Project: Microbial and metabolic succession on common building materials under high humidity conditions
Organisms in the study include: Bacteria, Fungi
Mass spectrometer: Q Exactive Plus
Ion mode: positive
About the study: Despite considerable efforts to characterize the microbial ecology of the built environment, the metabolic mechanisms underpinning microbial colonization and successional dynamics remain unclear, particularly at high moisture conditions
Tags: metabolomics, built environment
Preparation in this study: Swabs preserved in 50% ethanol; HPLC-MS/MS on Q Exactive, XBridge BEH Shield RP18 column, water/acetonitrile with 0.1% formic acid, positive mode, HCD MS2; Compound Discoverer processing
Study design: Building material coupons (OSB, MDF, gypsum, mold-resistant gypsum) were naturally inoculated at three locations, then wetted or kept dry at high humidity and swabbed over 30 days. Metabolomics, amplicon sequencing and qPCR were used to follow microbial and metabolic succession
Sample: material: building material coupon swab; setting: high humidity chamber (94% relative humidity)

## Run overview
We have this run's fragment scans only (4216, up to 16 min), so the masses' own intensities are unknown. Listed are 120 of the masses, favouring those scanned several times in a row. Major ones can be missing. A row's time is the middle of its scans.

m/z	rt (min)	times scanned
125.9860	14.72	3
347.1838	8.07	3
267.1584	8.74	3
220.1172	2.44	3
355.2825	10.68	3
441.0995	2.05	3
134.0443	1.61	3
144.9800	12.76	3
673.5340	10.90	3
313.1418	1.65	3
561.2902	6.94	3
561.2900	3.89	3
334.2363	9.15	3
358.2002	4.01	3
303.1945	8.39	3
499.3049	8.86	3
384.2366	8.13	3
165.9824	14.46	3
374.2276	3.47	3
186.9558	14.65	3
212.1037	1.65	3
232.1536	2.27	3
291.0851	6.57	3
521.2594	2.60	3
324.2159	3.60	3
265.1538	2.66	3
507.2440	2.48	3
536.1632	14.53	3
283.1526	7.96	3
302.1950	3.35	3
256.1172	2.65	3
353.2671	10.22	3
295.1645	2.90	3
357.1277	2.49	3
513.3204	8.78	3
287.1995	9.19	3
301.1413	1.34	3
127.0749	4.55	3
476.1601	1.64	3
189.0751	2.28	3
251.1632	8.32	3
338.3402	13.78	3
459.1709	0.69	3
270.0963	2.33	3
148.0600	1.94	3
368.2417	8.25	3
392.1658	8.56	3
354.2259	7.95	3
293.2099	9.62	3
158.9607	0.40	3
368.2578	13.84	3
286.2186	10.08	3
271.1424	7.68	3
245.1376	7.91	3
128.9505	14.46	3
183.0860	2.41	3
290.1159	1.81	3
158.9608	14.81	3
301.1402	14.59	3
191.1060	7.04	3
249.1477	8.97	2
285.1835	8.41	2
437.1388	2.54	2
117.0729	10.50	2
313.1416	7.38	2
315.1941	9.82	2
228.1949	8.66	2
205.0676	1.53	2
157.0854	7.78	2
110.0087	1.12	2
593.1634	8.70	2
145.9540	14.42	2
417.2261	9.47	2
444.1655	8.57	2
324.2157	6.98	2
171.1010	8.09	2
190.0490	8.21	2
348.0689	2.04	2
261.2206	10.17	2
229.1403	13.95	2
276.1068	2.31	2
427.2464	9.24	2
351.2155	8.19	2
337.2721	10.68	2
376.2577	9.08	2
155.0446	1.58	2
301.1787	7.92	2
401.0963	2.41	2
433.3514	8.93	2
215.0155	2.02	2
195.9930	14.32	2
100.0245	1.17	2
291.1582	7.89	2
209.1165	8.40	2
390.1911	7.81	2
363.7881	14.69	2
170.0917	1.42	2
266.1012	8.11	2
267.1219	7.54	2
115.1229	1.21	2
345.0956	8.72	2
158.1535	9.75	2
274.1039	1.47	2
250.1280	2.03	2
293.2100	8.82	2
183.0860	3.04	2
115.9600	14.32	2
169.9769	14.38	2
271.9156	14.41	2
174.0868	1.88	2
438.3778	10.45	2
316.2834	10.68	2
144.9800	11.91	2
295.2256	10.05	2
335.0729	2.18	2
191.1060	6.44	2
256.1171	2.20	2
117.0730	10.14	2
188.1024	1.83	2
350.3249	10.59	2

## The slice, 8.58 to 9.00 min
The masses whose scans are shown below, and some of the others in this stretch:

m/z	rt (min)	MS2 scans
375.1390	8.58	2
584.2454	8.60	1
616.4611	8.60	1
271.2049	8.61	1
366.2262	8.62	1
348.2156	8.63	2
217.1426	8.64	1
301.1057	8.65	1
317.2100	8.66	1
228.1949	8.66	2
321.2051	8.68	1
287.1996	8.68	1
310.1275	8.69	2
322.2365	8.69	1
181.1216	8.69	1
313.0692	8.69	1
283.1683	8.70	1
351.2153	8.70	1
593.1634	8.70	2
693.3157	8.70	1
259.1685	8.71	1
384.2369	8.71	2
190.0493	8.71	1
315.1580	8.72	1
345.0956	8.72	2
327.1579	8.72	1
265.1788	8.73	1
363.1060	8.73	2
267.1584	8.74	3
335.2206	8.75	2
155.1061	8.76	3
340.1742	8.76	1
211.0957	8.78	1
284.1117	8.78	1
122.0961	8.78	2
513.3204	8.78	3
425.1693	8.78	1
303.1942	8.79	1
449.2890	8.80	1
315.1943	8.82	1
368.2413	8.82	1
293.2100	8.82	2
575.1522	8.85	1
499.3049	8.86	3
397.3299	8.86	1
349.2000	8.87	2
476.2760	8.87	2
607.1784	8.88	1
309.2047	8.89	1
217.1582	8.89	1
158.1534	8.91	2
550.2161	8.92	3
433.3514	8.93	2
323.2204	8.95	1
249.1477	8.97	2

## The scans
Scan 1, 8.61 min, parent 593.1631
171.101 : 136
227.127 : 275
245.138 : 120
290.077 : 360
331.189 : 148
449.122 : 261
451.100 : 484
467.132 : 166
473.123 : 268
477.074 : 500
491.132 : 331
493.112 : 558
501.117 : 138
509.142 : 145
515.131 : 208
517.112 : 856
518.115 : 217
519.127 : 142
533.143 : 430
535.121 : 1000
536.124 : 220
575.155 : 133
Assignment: Likely formula C31H28O12 ([M+H]+, ion C31H29O12+). Confidence 0.99. Class: Naphthopyrans.
Assigned peaks: 575.155 = C31H27O11+ (loss of H2O); 535.121 = C28H23O11+ (loss of C3H6O); 533.143 = C29H25O10+ (loss of C2H4O2); 519.127 = C28H23O10+ (loss of C3H6O2); 517.112 = C28H21O10+ (loss of C3H8O2); 515.131 = C29H23O9+ (loss of C2H6O3); 509.142 = C27H25O10+ (loss of C4H4O2); 501.117 = C28H21O9+ (loss of C3H8O3); 493.112 = C26H21O10+; 491.132 = C27H23O9+; 473.123 = C27H21O8+; 467.132 = C25H23O9+; 451.100 = C24H19O9+; 449.122 = C25H21O8+; 290.077 = C15H14O6+•; 171.101 = C9H15O3+
Candidates for C31H28O12 [M+H]+, with the chance of each: 43% aurasperone C, COc1cc(OC)c2c(O)c3c(c(-c4c(O)cc5cc6c(c(O)c5c4OC)C(=O)CC(C)(O)O6)c2c1)OC(C)(O)CC3=O; 57% none of these

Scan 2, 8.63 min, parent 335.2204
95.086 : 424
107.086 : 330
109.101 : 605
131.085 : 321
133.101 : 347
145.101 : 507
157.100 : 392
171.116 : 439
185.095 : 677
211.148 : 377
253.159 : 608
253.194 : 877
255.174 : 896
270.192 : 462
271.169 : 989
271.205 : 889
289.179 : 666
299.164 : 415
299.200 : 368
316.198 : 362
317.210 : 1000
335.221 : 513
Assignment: Likely formula C20H30O4 ([M+H]+, ion C20H31O4+). Confidence 0.84.
Assigned peaks: 335.221 = C20H31O4+ (precursor); 317.210 = C20H29O3+ (loss of H2O); 299.200 = C20H27O2+ (loss of 2 H2O); 289.179 = C18H25O3+ (loss of C2H6O); 271.205 = C19H27O+ (loss of CH2O2 + H2O); 271.169 = C18H23O2+; 255.174 = C18H23O+; 253.194 = C19H25+; 253.159 = C18H21O+; 171.116 = C13H15+; 145.101 = C11H13+; 133.101 = C10H13+; 131.085 = C10H11+; 109.101 = C8H13+; 107.086 = C8H11+; 95.086 = C7H11+

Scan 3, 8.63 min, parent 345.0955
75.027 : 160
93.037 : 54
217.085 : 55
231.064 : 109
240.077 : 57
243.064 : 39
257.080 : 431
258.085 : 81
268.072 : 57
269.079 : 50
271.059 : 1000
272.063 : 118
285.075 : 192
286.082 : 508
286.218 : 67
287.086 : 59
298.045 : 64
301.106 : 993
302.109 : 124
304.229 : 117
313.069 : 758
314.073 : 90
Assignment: Neutral formula C18H16O7 ([M+H]+); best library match Trypacidin, SMILES COC(=O)C1=CC(=O)C=C(OC)C12Oc1cc(C)cc(OC)c1C2=O. Regioisomers cannot be ruled out by MS2. Class: Benzofurans.
Assigned peaks: 301.106 = C17H17O5+ (loss of CO2); 285.075 = C16H13O5+ (piece *C1=CC(=O)C=C(OC)C12Oc1cc(C)cc(OC)c1C2=O); 271.059 = C15H11O5+ (loss of C3H6O2); 257.080 = C15H13O4+ (loss of C3H4O3); 243.064 = C14H11O4+

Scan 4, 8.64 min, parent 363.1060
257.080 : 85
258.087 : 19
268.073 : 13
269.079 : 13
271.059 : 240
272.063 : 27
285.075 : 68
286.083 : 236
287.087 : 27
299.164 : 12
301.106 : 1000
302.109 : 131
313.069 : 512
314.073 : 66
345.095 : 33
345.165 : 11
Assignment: Likely formula C18H18O8 ([M+H]+, ion C18H19O8+). Confidence 1.00. Class: Benzene and substituted derivatives.
Assigned peaks: 313.069 = C17H13O6+; 301.106 = C17H17O5+ (loss of CH2O3); 286.083 = C16H14O5+•; 285.075 = C16H13O5+ (loss of C2H6O3); 271.059 = C15H11O5+ (loss of C3H8O3); 257.080 = C15H13O4+
Candidates for C18H18O8 [M+H]+, with the chance of each: 6% COC(=O)c1cc(OC)cc(OC)c1Oc1cc(C)cc(O)c1C(=O)O (in silico); 5% 8'-O-methylasterric acid, COC(=O)c1cc(O)cc(OC)c1Oc1cc(C)cc(OC)c1C(=O)O; 89% none of these

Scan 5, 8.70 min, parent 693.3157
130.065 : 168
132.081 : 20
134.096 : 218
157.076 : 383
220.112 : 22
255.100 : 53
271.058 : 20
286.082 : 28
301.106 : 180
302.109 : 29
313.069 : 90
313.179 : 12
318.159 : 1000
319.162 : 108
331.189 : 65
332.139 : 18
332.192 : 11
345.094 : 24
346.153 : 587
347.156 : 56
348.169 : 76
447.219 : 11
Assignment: The ion is C42H41N6O4+. Confidence 0.95. Class: Indoles and derivatives.
Assigned peaks: 346.153 = C19H18N6O+•; 331.189 = C16H23N6O2+; 313.069 = C13H9N6O4+; 301.106 = C15H15N3O4+•; 255.100 = C12H11N6O+; 157.076 = C10H9N2+; 134.096 = C9H12N+; 130.065 = C9H8N+

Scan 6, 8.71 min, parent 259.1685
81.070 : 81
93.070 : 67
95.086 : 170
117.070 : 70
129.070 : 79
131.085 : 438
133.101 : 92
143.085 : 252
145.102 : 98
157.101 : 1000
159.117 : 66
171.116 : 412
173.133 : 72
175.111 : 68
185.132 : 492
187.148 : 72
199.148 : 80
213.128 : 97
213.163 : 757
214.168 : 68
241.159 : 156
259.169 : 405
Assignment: The ion is C17H23O2+. Confidence 1.00.
Assigned peaks: 259.169 = C17H23O2+ (precursor); 241.159 = C17H21O+ (loss of H2O); 213.163 = C16H21+ (loss of CH2O2); 213.128 = C15H17O+ (loss of C2H6O); 199.148 = C15H19+ (loss of C2H4O2); 187.148 = C14H19+ (loss of C3H4O2); 185.132 = C14H17+ (loss of C3H6O2); 175.111 = C12H15O+ (loss of C5H8O); 173.133 = C13H17+ (loss of C4H6O2); 171.116 = C13H15+ (loss of C4H8O2); 159.117 = C12H15+; 157.101 = C12H13+; 145.102 = C11H13+; 143.085 = C11H11+; 133.101 = C10H13+; 131.085 = C10H11+; 129.070 = C10H9+; 117.070 = C9H9+; 95.086 = C7H11+; 93.070 = C7H9+; 81.070 = C6H9+

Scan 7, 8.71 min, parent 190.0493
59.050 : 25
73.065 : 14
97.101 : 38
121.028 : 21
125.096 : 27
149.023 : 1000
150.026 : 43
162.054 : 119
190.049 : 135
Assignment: The ion is C10H8NO3+. Confidence 0.99.
Assigned peaks: 190.049 = C10H8NO3+ (precursor); 162.054 = C9H8NO2+ (loss of CO); 149.023 = C8H5O3+ (loss of C2H3N)

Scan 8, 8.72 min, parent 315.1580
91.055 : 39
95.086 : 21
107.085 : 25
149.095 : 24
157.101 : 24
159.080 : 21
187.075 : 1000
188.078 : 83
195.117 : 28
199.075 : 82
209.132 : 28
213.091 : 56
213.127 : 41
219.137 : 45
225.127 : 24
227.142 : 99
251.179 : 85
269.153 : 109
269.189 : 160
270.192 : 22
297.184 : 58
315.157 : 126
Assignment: The ion is C19H23O4+. Confidence 0.98.
Assigned peaks: 315.157 = C19H23O4+ (precursor); 269.153 = C18H21O2+ (loss of CH2O2); 227.142 = C16H19O+ (loss of C3H4O3); 219.137 = C14H19O2+ (loss of C5H4O2); 213.127 = C15H17O+; 213.091 = C14H13O2+; 199.075 = C13H11O2+; 187.075 = C12H11O2+

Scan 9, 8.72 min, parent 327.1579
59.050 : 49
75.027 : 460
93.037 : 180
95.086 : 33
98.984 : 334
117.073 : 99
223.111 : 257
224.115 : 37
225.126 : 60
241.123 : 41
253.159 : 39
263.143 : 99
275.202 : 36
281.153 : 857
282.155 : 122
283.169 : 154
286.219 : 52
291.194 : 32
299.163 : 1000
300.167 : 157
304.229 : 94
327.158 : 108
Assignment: The ion is C20H23O4+. Confidence 0.99.
Assigned peaks: 327.158 = C20H23O4+ (precursor); 299.163 = C19H23O3+ (loss of CO); 283.169 = C19H23O2+ (loss of CO2); 281.153 = C19H21O2+ (loss of CH2O2); 263.143 = C19H19O+ (loss of CH2O2 + H2O); 241.123 = C16H17O2+ (loss of C4H6O2); 225.126 = C16H17O+; 223.111 = C16H15O+; 59.050 = C3H7O+
Candidates, with the chance of each: 32% CC12CCCC3(C)C1=C(OC2=O)C(=O)c1cc(C(C)(C)O)ccc13 as [M+H]+; 5% Cc1cc(=O)c(C)c2c3c1CC1C4CC(C)C(CC2)(C(=O)O4)C31O as [M+H]+; 5% Cc1c2c3c(cc(=O)c1C)CCC14C(=O)OC(CC1C)C(C2)C34O as [M+H]+; 4% CC1(C(=O)O)CCCC2(C)C1=C(O)C(=O)c1cc(C(C)(C)O)ccc12 as [M+H-H2O]+; 54% none of these

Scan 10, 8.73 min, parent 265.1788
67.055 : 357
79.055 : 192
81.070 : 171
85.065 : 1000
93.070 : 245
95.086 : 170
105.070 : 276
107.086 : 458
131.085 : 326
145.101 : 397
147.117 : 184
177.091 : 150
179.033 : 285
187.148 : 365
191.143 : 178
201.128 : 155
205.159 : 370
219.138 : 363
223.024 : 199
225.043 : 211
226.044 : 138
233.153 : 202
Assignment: The ion is C16H25O3+. Confidence 1.00.
Assigned peaks: 233.153 = C15H21O2+ (loss of CH4O); 219.138 = C14H19O2+ (loss of C2H6O); 205.159 = C14H21O+ (loss of C2H4O2); 201.128 = C14H17O+; 191.143 = C13H19O+ (loss of C3H6O2); 187.148 = C14H19+ (loss of C2H6O3); 177.091 = C11H13O2+ (loss of C5H12O); 147.117 = C11H15+; 145.101 = C11H13+; 131.085 = C10H11+; 107.086 = C8H11+; 105.070 = C8H9+; 95.086 = C7H11+; 93.070 = C7H9+; 85.065 = C5H9O+; 81.070 = C6H9+; 79.055 = C6H7+; 67.055 = C5H7+

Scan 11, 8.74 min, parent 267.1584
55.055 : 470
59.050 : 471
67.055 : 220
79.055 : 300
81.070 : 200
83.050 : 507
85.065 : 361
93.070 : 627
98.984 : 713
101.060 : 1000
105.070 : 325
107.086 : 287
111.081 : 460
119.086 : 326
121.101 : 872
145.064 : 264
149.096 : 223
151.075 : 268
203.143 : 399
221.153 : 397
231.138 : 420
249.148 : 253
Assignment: The ion is C15H23O4+. Confidence 1.00.
Assigned peaks: 249.148 = C15H21O3+ (loss of H2O); 231.138 = C15H19O2+ (loss of 2 H2O); 221.153 = C14H21O2+ (loss of CH2O2); 203.143 = C14H19O+ (loss of CH2O2 + H2O); 151.075 = C9H11O2+; 149.096 = C10H13O+; 145.064 = C10H9O+; 121.101 = C9H13+; 119.086 = C9H11+; 111.081 = C7H11O+; 107.086 = C8H11+; 105.070 = C8H9+; 101.060 = C5H9O2+; 93.070 = C7H9+; 85.065 = C5H9O+; 83.050 = C5H7O+; 81.070 = C6H9+; 79.055 = C6H7+; 67.055 = C5H7+; 59.050 = C3H7O+; 55.055 = C4H7+

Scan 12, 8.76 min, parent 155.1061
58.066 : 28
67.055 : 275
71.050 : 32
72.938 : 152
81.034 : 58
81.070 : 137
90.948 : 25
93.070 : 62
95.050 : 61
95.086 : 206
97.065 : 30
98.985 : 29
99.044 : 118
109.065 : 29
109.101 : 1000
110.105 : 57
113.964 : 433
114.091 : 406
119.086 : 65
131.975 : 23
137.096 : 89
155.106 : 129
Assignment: Likely formula C9H14O2 ([M+H]+, ion C9H15O2+). Confidence 0.91.
Assigned peaks: 155.106 = C9H15O2+ (precursor); 137.096 = C9H13O+ (loss of H2O); 119.086 = C9H11+ (loss of 2 H2O); 109.101 = C8H13+ (loss of CH2O2); 99.044 = C5H7O2+ (loss of C4H8); 95.086 = C7H11+ (loss of C2H4O2); 95.050 = C6H7O+ (loss of C3H8O); 93.070 = C7H9+ (loss of C2H6O2); 81.070 = C6H9+ (loss of C3H6O2); 81.034 = C5H5O+ (loss of C4H10O); 67.055 = C5H7+ (loss of C4H8O2)
Candidates for C9H14O2 [M+H]+, with the chance of each: 14% 5-pent-1-enyloxolan-2-one, CCCC=CC1CCC(=O)O1; 86% none of these

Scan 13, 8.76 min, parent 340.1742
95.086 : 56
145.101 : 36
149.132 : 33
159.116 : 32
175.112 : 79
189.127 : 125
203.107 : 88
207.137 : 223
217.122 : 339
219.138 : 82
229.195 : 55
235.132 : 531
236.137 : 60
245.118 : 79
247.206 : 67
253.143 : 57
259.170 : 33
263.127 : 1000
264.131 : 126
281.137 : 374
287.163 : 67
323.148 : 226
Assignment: Likely formula C17H22O6 ([M+NH4]+, ion C17H26NO6+). Confidence 0.99.
Assigned peaks: 323.148 = C17H23O6+ (loss of NH3); 281.137 = C15H21O5+ (loss of C2H5NO); 263.127 = C15H19O4+ (loss of C2H7NO2); 253.143 = C14H21O4+ (loss of C3H5NO2); 245.118 = C15H17O3+; 235.132 = C14H19O3+; 219.138 = C14H19O2+; 217.122 = C14H17O2+; 207.137 = C13H19O2+; 203.107 = C13H15O2+; 189.127 = C13H17O+; 175.112 = C12H15O+; 95.086 = C7H11+

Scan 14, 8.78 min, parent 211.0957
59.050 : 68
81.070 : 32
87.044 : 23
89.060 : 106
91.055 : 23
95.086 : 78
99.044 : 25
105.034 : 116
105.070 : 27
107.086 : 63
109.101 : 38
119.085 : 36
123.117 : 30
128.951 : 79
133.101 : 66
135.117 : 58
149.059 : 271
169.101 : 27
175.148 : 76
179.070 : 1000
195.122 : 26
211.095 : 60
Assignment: Likely formula C11H14O4 ([M+H]+, ion C11H15O4+). Confidence 0.97. Class: Benzene and substituted derivatives.
Assigned peaks: 211.095 = C11H15O4+ (precursor); 179.070 = C10H11O3+ (loss of CH4O); 149.059 = C9H9O2+ (loss of C2H6O2); 133.101 = C10H13+ (loss of CH2O4); 107.086 = C8H11+; 105.034 = C7H5O+; 95.086 = C7H11+; 89.060 = C4H9O2+; 59.050 = C3H7O+

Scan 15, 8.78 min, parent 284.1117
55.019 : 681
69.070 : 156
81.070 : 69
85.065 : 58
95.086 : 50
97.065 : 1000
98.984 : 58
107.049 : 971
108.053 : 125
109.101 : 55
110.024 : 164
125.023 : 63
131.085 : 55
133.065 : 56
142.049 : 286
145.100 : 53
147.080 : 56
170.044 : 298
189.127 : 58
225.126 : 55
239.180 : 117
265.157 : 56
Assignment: The ion is C13H18NO6+. Confidence 0.97.
Assigned peaks: 170.044 = C7H8NO4+; 147.080 = C10H11O+; 142.049 = C6H8NO3+; 133.065 = C9H9O+; 131.085 = C10H11+; 125.023 = C6H5O3+; 110.024 = C5H4NO2+; 109.101 = C8H13+; 107.049 = C7H7O+; 97.065 = C6H9O+; 95.086 = C7H11+; 85.065 = C5H9O+; 81.070 = C6H9+; 69.070 = C5H9+; 55.019 = C3H3O+

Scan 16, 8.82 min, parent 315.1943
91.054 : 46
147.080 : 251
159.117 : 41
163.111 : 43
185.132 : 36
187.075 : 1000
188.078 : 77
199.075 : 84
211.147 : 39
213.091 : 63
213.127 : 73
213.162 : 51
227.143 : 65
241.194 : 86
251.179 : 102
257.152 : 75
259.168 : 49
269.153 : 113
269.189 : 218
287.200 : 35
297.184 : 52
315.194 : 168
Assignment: The ion is C20H27O3+. Confidence 1.00.
Assigned peaks: 315.194 = C20H27O3+ (precursor); 297.184 = C20H25O2+ (loss of H2O); 269.189 = C19H25O+ (loss of CH2O2); 269.153 = C18H21O2+ (loss of C2H6O); 251.179 = C19H23+ (loss of CH2O2 + H2O); 241.194 = C18H25+ (loss of C2H2O3); 227.143 = C16H19O+ (loss of C4H8O2); 213.127 = C15H17O+; 213.091 = C14H13O2+; 199.075 = C13H11O2+; 187.075 = C12H11O2+; 163.111 = C11H15O+; 159.117 = C12H15+; 147.080 = C10H11O+; 91.054 = C7H7+

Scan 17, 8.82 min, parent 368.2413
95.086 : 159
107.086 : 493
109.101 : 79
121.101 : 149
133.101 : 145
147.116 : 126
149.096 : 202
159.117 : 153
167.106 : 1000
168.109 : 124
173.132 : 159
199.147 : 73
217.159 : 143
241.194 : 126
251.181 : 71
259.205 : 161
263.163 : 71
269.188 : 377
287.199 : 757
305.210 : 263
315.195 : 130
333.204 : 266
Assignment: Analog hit: 9-hydroxy-7-(2-hydroxypropan-2-yl)-1,4a-dimethyl-2,3,4,9,10,10a-hexahydrophenanthrene-1-carboxylic acid | CC(C)(O)c1ccc2c(c1)C(O)CC1C(C)(C(=O)O)CCCC21C | [M+NH4]+ | delta +18.0106 | +H2O. (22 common, 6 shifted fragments) Ion formula C20H34NO5+. Treat the relationship as a lead only.
Assigned peaks: 315.195 = C20H27O3+ (loss of 2 H2O + NH3); 305.210 = C19H29O3+ (loss of CH5NO2); 287.199 = C19H27O2+; 263.163 = C16H23O3+; 259.205 = C18H27O+; 251.181 = C19H23+; 241.194 = C18H25+; 217.159 = C15H21O+; 173.132 = C13H17+; 167.106 = C10H15O2+; 159.117 = C12H15+; 149.096 = C10H13O+; 147.116 = C11H15+; 133.101 = C10H13+; 121.101 = C9H13+; 109.101 = C8H13+; 107.086 = C8H11+; 95.086 = C7H11+

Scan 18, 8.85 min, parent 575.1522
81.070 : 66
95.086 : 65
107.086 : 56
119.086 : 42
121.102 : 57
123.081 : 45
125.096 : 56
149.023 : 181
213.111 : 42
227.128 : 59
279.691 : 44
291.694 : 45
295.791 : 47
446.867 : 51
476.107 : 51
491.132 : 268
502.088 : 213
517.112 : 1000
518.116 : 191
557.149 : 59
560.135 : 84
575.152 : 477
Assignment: Likely formula C31H26O11 ([M+H]+, ion C31H27O11+). Confidence 0.94. Class: Naphthopyrans.
Assigned peaks: 575.152 = C31H27O11+ (precursor); 517.112 = C28H21O10+ (loss of C3H6O); 502.088 = C27H18O10+•; 491.132 = C27H23O9+ (loss of C4H4O2); 149.023 = C8H5O3+; 125.096 = C8H13O+; 123.081 = C8H11O+; 121.102 = C9H13+; 119.086 = C9H11+; 107.086 = C8H11+; 95.086 = C7H11+; 81.070 = C6H9+
Candidates for C31H26O11 [M+H]+, with the chance of each: 12% Aurasperone F, COc1cc(OC)c2c(O)c3c(=O)cc(C)oc3c(-c3c(O)cc4cc5c(c(O)c4c3OC)C(=O)CC(C)(O)O5)c2c1; 5% Teratopyrone B, COc1cc(OC)c2c(O)c3c(=O)cc(C)oc3c(-c3c(OC)cc4cc5c(c(O)c4c3O)C(=O)CC(C)(O)O5)c2c1; 5% COc1cc(OC)c2c(O)c3c(c(-c4c(O)cc5cc(O)c6c(=O)cc(C)oc6c5c4OC)c2c1)OC(C)(O)CC3=O; 5% Nigerasperone C, COc1cc(OC)c2c(O)c3c(c(-c4c(OC)c5c(O)c6c(O)cc(C)oc6cc5cc4=O)c2c1)OC(C)(O)CC3=O; 73% none of these

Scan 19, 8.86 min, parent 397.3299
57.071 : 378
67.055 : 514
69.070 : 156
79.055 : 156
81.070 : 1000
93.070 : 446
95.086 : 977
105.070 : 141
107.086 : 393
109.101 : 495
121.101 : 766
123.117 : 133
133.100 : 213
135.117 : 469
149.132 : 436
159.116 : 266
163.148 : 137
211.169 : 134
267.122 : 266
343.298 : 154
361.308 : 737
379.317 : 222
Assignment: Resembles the [M+H]+ spectrum of FA 20:2 (m/z 309.2788); the precursor differs by +C4H8O2. 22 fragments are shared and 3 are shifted. So [M+H]+ of C24H44O4. The formula is firmer than the structure.
Assigned peaks: 211.169 = C13H23O2+; 163.148 = C12H19+; 149.132 = C11H17+; 135.117 = C10H15+; 133.100 = C10H13+; 123.117 = C9H15+; 121.101 = C9H13+; 109.101 = C8H13+; 107.086 = C8H11+; 105.070 = C8H9+; 95.086 = C7H11+; 93.070 = C7H9+; 81.070 = C6H9+; 79.055 = C6H7+; 67.055 = C5H7+

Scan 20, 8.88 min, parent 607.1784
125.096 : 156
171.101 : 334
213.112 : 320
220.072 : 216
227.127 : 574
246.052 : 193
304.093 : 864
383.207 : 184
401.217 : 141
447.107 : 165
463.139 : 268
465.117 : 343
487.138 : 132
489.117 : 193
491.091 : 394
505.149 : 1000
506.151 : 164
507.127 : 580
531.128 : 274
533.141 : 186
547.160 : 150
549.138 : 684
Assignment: The ion is C32H31O12+. Confidence 0.98. Class: Naphthopyrans.
Assigned peaks: 549.138 = C29H25O11+ (loss of C3H6O); 547.160 = C30H27O10+ (loss of C2H4O2); 531.128 = C29H23O10+ (loss of C3H8O2); 507.127 = C27H23O10+; 505.149 = C28H25O9+; 489.117 = C27H21O9+; 487.138 = C28H23O8+; 465.117 = C25H21O9+; 463.139 = C26H23O8+; 447.107 = C25H19O8+; 304.093 = C16H16O6+•; 246.052 = C13H10O5+•; 227.127 = C12H19O4+; 220.072 = C12H12O4+•; 213.112 = C11H17O4+; 171.101 = C9H15O3+; 125.096 = C8H13O+

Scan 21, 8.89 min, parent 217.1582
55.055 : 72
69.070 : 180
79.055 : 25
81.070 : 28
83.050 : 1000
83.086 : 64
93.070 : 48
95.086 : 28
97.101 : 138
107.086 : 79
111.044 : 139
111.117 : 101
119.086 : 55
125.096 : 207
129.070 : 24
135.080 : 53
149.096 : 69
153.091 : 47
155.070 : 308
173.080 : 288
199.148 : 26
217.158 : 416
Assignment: The ion is C15H21O+. Confidence 0.99.
Assigned peaks: 217.158 = C15H21O+ (precursor); 149.096 = C10H13O+ (loss of C5H8); 135.080 = C9H11O+ (loss of C6H10); 125.096 = C8H13O+ (loss of C7H8); 119.086 = C9H11+ (loss of C6H10O); 111.117 = C8H15+; 107.086 = C8H11+; 97.101 = C7H13+; 93.070 = C7H9+; 83.086 = C6H11+; 83.050 = C5H7O+; 69.070 = C5H9+; 55.055 = C4H7+

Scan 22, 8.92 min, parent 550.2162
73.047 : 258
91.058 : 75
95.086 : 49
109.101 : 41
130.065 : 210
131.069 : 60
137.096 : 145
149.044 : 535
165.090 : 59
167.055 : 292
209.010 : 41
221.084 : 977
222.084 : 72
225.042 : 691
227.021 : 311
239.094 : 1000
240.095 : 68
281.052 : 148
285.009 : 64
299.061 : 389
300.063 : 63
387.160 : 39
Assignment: Small ions: 137.096 C9H13O+, 130.065 C9H8N+. Possible markers: 130.065 (indole methylene). No confident formula. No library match.

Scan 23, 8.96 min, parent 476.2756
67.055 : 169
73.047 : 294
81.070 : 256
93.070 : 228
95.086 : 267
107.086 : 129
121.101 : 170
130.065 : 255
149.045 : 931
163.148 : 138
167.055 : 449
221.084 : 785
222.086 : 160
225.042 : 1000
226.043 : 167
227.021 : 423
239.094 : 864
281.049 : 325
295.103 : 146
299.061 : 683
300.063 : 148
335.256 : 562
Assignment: Fragments are those of a lysophosphatidylethanolamine. Mass fits LPE 18:3, C23H42NO7P, as [M+H]+.
Assigned peaks: 239.094 = C15H13NO2+•; 221.084 = C15H11NO+•; 163.148 = C12H19+; 130.065 = C9H8N+; 121.101 = C9H13+; 107.086 = C8H11+; 95.086 = C7H11+; 93.070 = C7H9+; 81.070 = C6H9+; 67.055 = C5H7+

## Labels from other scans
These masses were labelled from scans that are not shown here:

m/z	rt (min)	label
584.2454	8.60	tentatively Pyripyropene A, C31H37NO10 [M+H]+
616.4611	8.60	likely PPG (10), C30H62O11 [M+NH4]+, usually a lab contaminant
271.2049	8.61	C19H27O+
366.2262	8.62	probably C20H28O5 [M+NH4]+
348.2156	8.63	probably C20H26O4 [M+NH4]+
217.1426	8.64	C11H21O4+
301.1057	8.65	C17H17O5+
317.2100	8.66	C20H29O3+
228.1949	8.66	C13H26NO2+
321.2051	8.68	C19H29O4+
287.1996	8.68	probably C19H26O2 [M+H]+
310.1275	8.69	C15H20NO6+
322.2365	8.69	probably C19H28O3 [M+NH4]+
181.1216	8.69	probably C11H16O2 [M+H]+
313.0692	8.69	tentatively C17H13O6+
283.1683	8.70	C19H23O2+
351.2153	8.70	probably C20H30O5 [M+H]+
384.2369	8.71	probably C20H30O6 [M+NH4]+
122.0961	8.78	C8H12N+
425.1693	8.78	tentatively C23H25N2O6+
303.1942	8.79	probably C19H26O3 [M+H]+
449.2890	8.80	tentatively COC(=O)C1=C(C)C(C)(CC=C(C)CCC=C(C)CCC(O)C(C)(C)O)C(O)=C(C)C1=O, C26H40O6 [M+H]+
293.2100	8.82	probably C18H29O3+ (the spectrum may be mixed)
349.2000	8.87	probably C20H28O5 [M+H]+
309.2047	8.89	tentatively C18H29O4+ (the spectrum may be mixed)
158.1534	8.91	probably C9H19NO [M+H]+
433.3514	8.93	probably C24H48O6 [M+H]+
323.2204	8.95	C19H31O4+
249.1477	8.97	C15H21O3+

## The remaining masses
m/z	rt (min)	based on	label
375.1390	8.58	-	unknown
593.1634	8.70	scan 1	probably C31H28O12 [M+H]+
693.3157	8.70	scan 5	C42H41N6O4+
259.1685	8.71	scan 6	C17H23O2+
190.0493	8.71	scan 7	C10H8NO3+
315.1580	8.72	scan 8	C19H23O4+
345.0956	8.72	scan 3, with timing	putatively Trypacidin, C18H16O7 [M+H]+, though it may just be [M+H-H2O]+ of the molecule that gives 363.1060 (C18H18O8)
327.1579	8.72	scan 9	C20H23O4+
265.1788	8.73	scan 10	C16H25O3+
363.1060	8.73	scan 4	probably C18H18O8 [M+H]+
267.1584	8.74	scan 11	C15H23O4+
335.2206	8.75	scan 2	probably C20H30O4 [M+H]+
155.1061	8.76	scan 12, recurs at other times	probably C9H14O2 [M+H]+ (perhaps background, or a peak's tail)
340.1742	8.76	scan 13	probably C17H22O6 [M+NH4]+
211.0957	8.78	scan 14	probably C11H14O4 [M+H]+
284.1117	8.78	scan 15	C13H18NO6+
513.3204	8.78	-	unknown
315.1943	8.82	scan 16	C20H27O3+
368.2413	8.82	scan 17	C20H34NO5+
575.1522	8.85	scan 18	probably C31H26O11 [M+H]+
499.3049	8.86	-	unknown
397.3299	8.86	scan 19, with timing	probably [M+H-2H2O]+ of the molecule that gives 433.3514 (C24H48O6)
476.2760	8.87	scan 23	LPE 18:3, C23H42NO7P [M+H]+
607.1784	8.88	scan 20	C32H31O12+
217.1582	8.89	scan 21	C15H21O+
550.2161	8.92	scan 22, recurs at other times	unknown (perhaps background, or a peak's tail)

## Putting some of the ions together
- At 8.93 min, 2 masses probably come from one molecule, C24H48O6: 433.3514 [M+H]+ and 397.3299 [M+H-2H2O]+.